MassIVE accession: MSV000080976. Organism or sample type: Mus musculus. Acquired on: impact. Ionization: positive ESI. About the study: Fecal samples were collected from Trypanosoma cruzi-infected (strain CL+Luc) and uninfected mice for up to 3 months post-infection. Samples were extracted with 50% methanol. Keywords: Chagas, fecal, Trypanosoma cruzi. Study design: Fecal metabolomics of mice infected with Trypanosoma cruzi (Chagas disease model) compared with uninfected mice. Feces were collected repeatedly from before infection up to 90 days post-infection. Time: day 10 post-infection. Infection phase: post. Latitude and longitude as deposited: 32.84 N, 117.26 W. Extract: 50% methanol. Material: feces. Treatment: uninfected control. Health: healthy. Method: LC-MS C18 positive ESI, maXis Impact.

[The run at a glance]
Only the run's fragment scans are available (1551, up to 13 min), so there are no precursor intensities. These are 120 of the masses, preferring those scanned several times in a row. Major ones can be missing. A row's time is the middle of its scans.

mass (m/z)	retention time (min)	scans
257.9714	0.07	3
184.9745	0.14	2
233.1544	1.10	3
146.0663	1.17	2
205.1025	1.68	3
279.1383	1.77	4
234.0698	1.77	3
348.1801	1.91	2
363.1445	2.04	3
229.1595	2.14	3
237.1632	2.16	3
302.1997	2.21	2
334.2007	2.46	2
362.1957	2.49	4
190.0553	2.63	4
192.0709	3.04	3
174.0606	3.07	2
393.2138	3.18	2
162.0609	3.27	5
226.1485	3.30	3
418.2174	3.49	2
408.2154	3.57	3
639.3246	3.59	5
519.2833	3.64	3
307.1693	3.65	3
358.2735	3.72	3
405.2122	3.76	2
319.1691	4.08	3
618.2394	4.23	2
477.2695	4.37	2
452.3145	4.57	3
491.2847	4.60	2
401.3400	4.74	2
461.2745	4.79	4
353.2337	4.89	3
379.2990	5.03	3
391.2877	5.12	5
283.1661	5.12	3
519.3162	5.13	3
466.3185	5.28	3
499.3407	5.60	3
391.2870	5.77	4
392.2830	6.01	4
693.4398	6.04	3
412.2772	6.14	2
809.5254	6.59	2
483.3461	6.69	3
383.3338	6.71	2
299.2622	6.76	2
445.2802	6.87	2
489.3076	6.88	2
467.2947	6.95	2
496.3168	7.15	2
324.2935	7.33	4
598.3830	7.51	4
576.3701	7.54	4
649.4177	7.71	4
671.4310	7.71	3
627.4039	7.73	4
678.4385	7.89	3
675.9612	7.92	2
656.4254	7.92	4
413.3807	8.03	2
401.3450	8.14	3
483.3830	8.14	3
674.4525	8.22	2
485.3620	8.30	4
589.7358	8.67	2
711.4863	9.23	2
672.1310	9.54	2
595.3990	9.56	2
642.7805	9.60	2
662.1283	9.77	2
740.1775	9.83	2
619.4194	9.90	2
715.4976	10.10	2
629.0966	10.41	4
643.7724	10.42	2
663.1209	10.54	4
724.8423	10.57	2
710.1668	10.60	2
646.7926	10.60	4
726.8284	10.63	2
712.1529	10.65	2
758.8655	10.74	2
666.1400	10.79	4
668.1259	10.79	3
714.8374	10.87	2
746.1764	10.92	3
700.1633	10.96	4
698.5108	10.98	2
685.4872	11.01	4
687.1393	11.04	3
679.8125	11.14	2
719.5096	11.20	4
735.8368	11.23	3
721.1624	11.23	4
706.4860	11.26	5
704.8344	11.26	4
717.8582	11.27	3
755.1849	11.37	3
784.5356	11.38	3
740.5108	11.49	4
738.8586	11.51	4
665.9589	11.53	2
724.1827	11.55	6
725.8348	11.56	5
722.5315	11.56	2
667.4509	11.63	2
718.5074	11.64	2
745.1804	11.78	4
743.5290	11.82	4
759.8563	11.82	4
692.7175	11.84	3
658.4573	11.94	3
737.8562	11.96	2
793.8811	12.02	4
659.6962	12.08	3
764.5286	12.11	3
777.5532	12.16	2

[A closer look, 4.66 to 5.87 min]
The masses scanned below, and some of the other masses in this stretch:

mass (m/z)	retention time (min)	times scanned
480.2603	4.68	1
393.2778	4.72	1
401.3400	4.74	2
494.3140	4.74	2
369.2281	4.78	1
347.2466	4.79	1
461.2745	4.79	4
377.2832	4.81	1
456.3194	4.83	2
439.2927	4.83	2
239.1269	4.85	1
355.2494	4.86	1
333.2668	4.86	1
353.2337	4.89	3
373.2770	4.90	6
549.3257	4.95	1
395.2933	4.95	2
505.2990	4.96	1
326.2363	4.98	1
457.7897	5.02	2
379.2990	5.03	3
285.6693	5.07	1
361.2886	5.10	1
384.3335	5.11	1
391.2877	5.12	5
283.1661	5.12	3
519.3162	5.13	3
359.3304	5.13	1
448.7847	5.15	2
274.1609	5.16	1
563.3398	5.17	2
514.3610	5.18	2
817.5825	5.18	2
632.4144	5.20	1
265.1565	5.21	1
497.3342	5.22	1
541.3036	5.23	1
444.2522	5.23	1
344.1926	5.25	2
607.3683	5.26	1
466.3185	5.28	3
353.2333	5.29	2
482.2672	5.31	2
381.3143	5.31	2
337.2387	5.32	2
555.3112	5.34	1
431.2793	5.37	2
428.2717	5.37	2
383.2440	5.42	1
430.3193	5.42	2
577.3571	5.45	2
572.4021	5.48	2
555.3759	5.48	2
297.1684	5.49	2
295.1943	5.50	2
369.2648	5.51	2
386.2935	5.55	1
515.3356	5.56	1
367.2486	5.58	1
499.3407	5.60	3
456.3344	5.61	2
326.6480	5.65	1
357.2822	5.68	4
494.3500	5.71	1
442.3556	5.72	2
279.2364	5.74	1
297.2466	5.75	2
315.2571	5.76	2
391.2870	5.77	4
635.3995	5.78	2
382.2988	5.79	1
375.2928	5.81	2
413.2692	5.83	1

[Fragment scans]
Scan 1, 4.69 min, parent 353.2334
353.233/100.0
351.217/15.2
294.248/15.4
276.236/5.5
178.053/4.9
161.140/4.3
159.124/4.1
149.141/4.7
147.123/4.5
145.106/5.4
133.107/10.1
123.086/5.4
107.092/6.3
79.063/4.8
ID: Tentative composition C20H33O5+.

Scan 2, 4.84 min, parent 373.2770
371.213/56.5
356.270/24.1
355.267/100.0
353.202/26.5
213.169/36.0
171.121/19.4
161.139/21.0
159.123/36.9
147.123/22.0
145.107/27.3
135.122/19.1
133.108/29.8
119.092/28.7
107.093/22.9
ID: Tentative composition C24H37O3+. Some main peaks are unassigned, so the spectrum may be mixed.

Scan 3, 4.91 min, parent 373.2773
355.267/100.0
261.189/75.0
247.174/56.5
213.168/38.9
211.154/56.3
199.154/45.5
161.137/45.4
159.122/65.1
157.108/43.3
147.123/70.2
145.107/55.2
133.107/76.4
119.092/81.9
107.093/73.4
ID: Likely formula C24H36O3 ([M+H]+, ion C24H37O3+). Some main peaks are unassigned, so the spectrum may be mixed.

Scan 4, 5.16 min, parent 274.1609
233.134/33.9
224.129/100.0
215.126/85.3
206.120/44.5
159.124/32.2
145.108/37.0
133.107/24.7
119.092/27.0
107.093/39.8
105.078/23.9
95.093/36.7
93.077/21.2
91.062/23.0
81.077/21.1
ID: Small ions: 159.124 C6H15N4O+, 145.108 C5H13N4O+.

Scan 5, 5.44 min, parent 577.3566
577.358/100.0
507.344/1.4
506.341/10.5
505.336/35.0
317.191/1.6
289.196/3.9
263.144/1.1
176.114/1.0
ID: Likely formula C27H54O11 ([M+Na]+, ion C27H54NaO11+). Estimated probability 0.81. Likely class: Organooxygen compounds. Another ion of the same compound would help confirm this.

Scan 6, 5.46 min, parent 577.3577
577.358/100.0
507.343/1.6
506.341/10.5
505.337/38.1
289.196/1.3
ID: Likely formula C27H54O11 ([M+Na]+, ion C27H54NaO11+). Another ion of the same compound would help confirm this. Estimated probability 0.84.

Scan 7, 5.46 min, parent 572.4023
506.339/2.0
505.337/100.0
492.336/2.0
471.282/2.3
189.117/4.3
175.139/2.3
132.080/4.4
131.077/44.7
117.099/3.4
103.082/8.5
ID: Comes out with scan 5, and together they fit one molecule, C27H54O11, as [M+Na]+ there and [M+NH4]+ here. So this ion is probably C27H58NO11+.
Possible structures for C27H54O11 [M+NH4]+ (probability):
0.19 CC(O)COC(C)COC(C)COC(C)COC(C)COC(C)COC(C)COC(C)COC(C)C(=O)O (in silico)
0.06 CC(O)COC(C)COC(C)COC(C)C(=O)OC(C)COC(C)COC(C)COC(C)COC(C)CO
0.03 CC(O)COC(C)COC(C)COC(C)COC(C)COC(C)COC(C)COC(C)COCCC(=O)O
0.72 something else
Peak formulas, by exact mass:
505.337 C26H49O9+

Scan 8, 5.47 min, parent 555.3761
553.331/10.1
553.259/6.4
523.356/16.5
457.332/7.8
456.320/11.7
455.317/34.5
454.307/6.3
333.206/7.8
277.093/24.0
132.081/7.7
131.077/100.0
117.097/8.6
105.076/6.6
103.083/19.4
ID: Comes out with scan 5, and together they fit one molecule, C27H54O11, as [M+Na]+ there and [M+H]+ here. That would make the ion C27H55O11+.

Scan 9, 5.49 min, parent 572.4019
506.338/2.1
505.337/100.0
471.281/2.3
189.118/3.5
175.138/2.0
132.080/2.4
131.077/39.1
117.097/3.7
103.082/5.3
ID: Appears at about the same time as scan 5, and the two masses fit one molecule, C27H54O11, as [M+Na]+ there and [M+NH4]+ here. That would make the ion C27H58NO11+.
Possible structures for C27H54O11 [M+NH4]+ (probability):
0.19 CC(O)COC(C)COC(C)COC(C)COC(C)COC(C)COC(C)COC(C)COC(C)C(=O)O (in silico)
0.06 CC(O)COC(C)COC(C)COC(C)C(=O)OC(C)COC(C)COC(C)COC(C)COC(C)CO
0.03 CC(O)COC(C)COC(C)COC(C)COC(C)COC(C)COC(C)COC(C)COCCC(=O)O
0.72 something else
Peak formulas, by exact mass:
505.337 C26H49O9+

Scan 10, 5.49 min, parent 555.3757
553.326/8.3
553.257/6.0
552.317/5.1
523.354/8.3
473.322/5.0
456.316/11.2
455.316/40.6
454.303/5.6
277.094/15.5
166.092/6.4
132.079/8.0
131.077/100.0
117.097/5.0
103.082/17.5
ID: Elutes with scan 5, and together they fit one molecule, C27H54O11, as [M+Na]+ there and [M+H]+ here. That would make the ion C27H55O11+.

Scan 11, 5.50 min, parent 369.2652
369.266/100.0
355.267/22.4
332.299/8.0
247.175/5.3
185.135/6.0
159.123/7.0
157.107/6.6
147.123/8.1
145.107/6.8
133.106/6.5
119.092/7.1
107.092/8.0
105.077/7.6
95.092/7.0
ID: Small ions: 147.123 C5H15N4O+.

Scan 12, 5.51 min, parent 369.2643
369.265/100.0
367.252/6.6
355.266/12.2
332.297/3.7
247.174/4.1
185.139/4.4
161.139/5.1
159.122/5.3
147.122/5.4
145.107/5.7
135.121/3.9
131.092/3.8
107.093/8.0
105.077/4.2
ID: Tentative composition C21H37O5+. Another ion of the same compound would help confirm this.

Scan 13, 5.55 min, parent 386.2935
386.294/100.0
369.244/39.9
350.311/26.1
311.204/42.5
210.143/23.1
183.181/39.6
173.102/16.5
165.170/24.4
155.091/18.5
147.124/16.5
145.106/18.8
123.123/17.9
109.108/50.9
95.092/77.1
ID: Tentative composition C21H40NO5+. This scan alone may not settle the call. Some main peaks are unassigned, so the spectrum may be mixed.

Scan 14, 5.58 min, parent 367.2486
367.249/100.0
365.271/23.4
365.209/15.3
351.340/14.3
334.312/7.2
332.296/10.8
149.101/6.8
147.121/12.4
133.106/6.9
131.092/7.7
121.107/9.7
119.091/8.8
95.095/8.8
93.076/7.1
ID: Unassigned.

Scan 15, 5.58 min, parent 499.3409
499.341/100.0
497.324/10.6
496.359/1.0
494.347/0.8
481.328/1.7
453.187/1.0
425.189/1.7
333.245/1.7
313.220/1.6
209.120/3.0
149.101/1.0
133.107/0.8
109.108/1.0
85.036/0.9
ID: Tentative composition C29H48NaO5+. This scan alone may not settle the call.

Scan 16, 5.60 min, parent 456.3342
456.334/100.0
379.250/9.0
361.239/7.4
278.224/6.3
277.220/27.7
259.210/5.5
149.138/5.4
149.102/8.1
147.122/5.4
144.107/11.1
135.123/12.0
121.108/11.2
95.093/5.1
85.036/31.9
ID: Tentative composition C25H46NO6+.

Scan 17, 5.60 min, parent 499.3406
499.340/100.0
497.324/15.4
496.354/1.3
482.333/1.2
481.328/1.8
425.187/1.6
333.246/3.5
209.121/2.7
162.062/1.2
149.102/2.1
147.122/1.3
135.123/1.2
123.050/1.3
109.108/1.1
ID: Tentative composition C29H48NaO5+. This scan alone may not settle the call.

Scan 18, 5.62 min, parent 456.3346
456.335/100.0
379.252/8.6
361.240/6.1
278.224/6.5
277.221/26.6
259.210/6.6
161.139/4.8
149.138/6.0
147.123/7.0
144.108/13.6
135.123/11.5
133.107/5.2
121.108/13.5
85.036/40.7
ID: Tentative composition C25H46NO6+.

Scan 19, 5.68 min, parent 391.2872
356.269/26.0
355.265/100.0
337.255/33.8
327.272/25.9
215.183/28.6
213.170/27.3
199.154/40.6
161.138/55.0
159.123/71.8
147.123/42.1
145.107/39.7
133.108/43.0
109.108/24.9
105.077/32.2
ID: Likely formula C24H38O4 ([M+H]+, ion C24H39O4+). Some main peaks are unassigned, so the spectrum may be mixed.

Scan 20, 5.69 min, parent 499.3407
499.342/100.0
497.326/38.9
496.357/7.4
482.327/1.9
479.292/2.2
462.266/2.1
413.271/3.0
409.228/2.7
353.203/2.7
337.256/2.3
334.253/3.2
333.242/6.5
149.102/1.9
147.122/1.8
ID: Tentative composition C29H48NaO5+. This scan alone may not settle the call.

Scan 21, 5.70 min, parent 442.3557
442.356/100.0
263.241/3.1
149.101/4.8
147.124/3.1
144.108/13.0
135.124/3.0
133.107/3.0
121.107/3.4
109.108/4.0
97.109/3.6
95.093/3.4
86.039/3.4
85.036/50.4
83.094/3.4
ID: Tentative composition C25H48NO5+. This scan alone may not settle the call.

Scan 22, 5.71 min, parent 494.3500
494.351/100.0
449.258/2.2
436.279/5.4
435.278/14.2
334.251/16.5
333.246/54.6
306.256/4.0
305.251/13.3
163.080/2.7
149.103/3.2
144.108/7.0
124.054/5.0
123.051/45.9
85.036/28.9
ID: Tentative composition C28H48NO6+.

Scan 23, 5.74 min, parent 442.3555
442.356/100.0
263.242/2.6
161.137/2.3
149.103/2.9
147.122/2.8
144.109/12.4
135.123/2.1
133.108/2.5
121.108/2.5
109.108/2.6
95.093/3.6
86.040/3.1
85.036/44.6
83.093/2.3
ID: Tentative composition C25H48NO5+.

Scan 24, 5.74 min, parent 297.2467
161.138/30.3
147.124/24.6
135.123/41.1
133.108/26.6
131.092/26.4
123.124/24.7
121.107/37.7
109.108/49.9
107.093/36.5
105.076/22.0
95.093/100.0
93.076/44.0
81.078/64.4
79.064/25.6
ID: Tentative composition C18H33O3+. Some main peaks are unassigned, so the spectrum may be mixed.

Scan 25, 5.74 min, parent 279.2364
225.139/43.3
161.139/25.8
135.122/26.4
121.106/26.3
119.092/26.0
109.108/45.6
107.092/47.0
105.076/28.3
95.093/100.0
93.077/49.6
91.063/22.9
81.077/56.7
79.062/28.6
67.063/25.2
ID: Ion formula C18H31O2+; adduct and structure open. Some main peaks are unassigned, so the spectrum may be mixed.

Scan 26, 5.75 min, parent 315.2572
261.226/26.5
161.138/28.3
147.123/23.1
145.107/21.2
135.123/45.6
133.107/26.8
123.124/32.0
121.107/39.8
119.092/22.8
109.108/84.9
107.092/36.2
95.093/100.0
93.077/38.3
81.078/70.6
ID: Likely formula C18H34O4 ([M+H]+, ion C18H35O4+). Some main peaks are unassigned, so the spectrum may be mixed.

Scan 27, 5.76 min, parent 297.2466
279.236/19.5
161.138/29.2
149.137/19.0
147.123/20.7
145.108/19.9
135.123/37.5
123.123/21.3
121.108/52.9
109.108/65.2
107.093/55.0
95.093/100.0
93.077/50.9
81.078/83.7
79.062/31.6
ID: Appears at about the same time as scan 26, and the two masses fit one molecule, C18H34O4, as [M+H]+ there and [M+H-H2O]+ here. The ion is then C18H33O3+.

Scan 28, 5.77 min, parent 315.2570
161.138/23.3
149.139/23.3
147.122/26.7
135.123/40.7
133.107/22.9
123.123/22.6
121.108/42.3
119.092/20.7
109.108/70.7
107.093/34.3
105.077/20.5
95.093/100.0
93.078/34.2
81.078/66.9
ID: Likely formula C18H34O4 ([M+H]+, ion C18H35O4+). Some main peaks are unassigned, so the spectrum may be mixed.

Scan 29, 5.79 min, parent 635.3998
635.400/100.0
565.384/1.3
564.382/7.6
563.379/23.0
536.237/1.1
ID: Likely formula C30H60O12 ([M+Na]+, ion C30H60NaO12+). Another ion of the same compound would help confirm this. Estimated probability 0.78.

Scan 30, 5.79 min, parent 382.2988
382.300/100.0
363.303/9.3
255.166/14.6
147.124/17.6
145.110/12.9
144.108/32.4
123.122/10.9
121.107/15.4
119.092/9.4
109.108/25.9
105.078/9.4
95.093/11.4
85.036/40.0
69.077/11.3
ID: Tentative composition C22H40NO4+. This scan alone may not settle the call.

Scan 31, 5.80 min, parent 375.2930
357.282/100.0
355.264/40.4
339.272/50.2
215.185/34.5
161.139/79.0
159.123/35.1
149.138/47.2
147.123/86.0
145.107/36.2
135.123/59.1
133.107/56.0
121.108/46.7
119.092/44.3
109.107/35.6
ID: Ion formula C24H39O3+; adduct and structure open. Some main peaks are unassigned, so the spectrum may be mixed.

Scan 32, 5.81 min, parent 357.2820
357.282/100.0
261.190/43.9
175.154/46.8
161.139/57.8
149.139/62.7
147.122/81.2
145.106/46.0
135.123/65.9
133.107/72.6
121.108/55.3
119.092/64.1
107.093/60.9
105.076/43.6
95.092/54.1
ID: Tentative composition C24H37O2+. Some main peaks are unassigned, so the spectrum may be mixed.

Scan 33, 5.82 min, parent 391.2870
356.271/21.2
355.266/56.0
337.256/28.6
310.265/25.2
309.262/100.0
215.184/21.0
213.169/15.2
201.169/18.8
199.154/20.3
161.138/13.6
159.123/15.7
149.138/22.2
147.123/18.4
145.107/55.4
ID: Ion formula C24H39O4+; adduct and structure open. This scan alone may not settle the call. Some main peaks are unassigned, so the spectrum may be mixed.

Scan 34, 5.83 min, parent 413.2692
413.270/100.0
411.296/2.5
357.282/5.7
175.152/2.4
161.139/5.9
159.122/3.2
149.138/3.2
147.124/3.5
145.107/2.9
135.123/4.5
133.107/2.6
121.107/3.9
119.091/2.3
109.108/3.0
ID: Elutes with scan 19, and together they fit one molecule, C24H38O4, as [M+H]+ there and [M+Na]+ here. So this ion is probably C24H38NaO4+.

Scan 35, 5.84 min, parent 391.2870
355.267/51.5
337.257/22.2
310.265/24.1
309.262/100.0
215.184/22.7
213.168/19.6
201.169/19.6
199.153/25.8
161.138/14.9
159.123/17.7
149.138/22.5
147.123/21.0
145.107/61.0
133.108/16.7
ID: Ion formula C24H39O4+; adduct and structure open. This scan alone may not settle the call. Some main peaks are unassigned, so the spectrum may be mixed.

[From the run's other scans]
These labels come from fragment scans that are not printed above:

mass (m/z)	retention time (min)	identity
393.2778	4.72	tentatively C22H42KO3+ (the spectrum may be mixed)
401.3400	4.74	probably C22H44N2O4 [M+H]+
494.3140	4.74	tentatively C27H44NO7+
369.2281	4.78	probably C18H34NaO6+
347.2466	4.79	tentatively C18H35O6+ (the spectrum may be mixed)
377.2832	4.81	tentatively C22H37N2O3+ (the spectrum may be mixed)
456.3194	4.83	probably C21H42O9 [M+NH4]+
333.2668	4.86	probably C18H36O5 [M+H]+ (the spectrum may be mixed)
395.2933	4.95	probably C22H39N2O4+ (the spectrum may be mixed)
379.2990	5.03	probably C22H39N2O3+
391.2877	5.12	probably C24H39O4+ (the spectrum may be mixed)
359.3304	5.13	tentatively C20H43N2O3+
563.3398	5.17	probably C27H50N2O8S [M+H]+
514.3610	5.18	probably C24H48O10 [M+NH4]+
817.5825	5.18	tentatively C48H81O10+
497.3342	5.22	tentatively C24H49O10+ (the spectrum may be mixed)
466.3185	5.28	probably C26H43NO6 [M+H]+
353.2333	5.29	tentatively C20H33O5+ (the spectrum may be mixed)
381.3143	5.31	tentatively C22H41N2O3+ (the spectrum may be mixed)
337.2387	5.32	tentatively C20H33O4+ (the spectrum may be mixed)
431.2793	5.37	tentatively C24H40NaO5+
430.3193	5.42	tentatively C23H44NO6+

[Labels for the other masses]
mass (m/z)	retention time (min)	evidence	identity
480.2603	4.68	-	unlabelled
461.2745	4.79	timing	probably [M+Na]+ of the molecule that gives 456.3194 (C21H42O9)
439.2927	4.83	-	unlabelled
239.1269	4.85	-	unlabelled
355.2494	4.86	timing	probably [M+Na]+ of the molecule that gives 333.2668 (C18H36O5)
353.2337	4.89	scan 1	tentatively C20H33O5+
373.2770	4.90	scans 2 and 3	probably C24H36O3 [M+H]+ (the spectrum may be mixed)
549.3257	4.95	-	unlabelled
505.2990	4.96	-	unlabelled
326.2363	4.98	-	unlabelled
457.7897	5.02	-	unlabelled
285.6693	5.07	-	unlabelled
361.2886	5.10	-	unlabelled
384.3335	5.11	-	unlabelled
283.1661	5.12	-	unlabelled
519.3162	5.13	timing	probably [M+Na]+ of the molecule that gives 514.3610 (C24H48O10)
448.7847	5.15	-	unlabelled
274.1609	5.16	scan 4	unlabelled
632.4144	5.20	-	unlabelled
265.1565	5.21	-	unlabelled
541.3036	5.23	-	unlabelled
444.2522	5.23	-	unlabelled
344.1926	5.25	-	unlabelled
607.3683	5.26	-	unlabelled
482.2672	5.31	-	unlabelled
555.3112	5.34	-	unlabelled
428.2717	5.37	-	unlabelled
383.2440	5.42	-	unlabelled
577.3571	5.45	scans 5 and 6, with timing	probably [M+Na]+ of the molecule that gives 572.4021 (C27H54O11)
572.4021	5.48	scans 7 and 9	probably C27H54O11 [M+NH4]+
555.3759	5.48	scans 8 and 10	tentatively C27H55O11+ (the spectrum may be mixed)
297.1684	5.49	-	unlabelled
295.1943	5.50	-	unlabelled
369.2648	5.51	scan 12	tentatively C21H37O5+
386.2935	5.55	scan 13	tentatively C21H40NO5+ (the spectrum may be mixed)
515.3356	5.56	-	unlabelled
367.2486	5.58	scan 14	unlabelled
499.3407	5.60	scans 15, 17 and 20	tentatively C29H48NaO5+
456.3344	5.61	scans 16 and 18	tentatively C25H46NO6+
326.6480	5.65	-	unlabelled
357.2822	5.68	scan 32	tentatively C24H37O2+ (the spectrum may be mixed)
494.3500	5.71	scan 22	tentatively C28H48NO6+
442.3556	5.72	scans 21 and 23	tentatively C25H48NO5+
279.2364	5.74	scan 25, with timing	probably [M+H-2H2O]+ of the molecule that gives 315.2571 (C18H34O4)
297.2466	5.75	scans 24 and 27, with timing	probably [M+H-H2O]+ of the molecule that gives 315.2571 (C18H34O4)
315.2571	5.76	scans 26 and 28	probably C18H34O4 [M+H]+ (the spectrum may be mixed)
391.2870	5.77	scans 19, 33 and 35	probably C24H38O4 [M+H]+ (the spectrum may be mixed)
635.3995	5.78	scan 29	probably C30H60O12 [M+Na]+
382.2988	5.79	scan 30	tentatively C22H40NO4+
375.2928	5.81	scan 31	probably C24H39O3+ (the spectrum may be mixed)
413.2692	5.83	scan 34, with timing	probably [M+Na]+ of the molecule that gives 391.2870 (C24H38O4)

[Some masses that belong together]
- At 4.83 min, 2 masses probably come from one molecule, C21H42O9: 456.3194 [M+NH4]+ and 461.2745 [M+Na]+.
- At 4.86 min, 2 masses probably come from one molecule, C18H36O5: 333.2668 [M+H]+ and 355.2494 [M+Na]+.
- At 5.18 min, 2 masses probably come from one molecule, C24H48O10: 514.3610 [M+NH4]+ and 519.3162 [M+Na]+.
- At 5.48 min, 2 masses probably come from one molecule, C27H54O11: 572.4021 [M+NH4]+ and 577.3571 [M+Na]+.
- At 5.76 min, 3 masses probably come from one molecule, C18H34O4: 315.2571 [M+H]+, 297.2466 [M+H-H2O]+ and 279.2364 [M+H-2H2O]+.
- At 5.77 min, 2 masses probably come from one molecule, C24H38O4: 391.2870 [M+H]+ and 413.2692 [M+Na]+.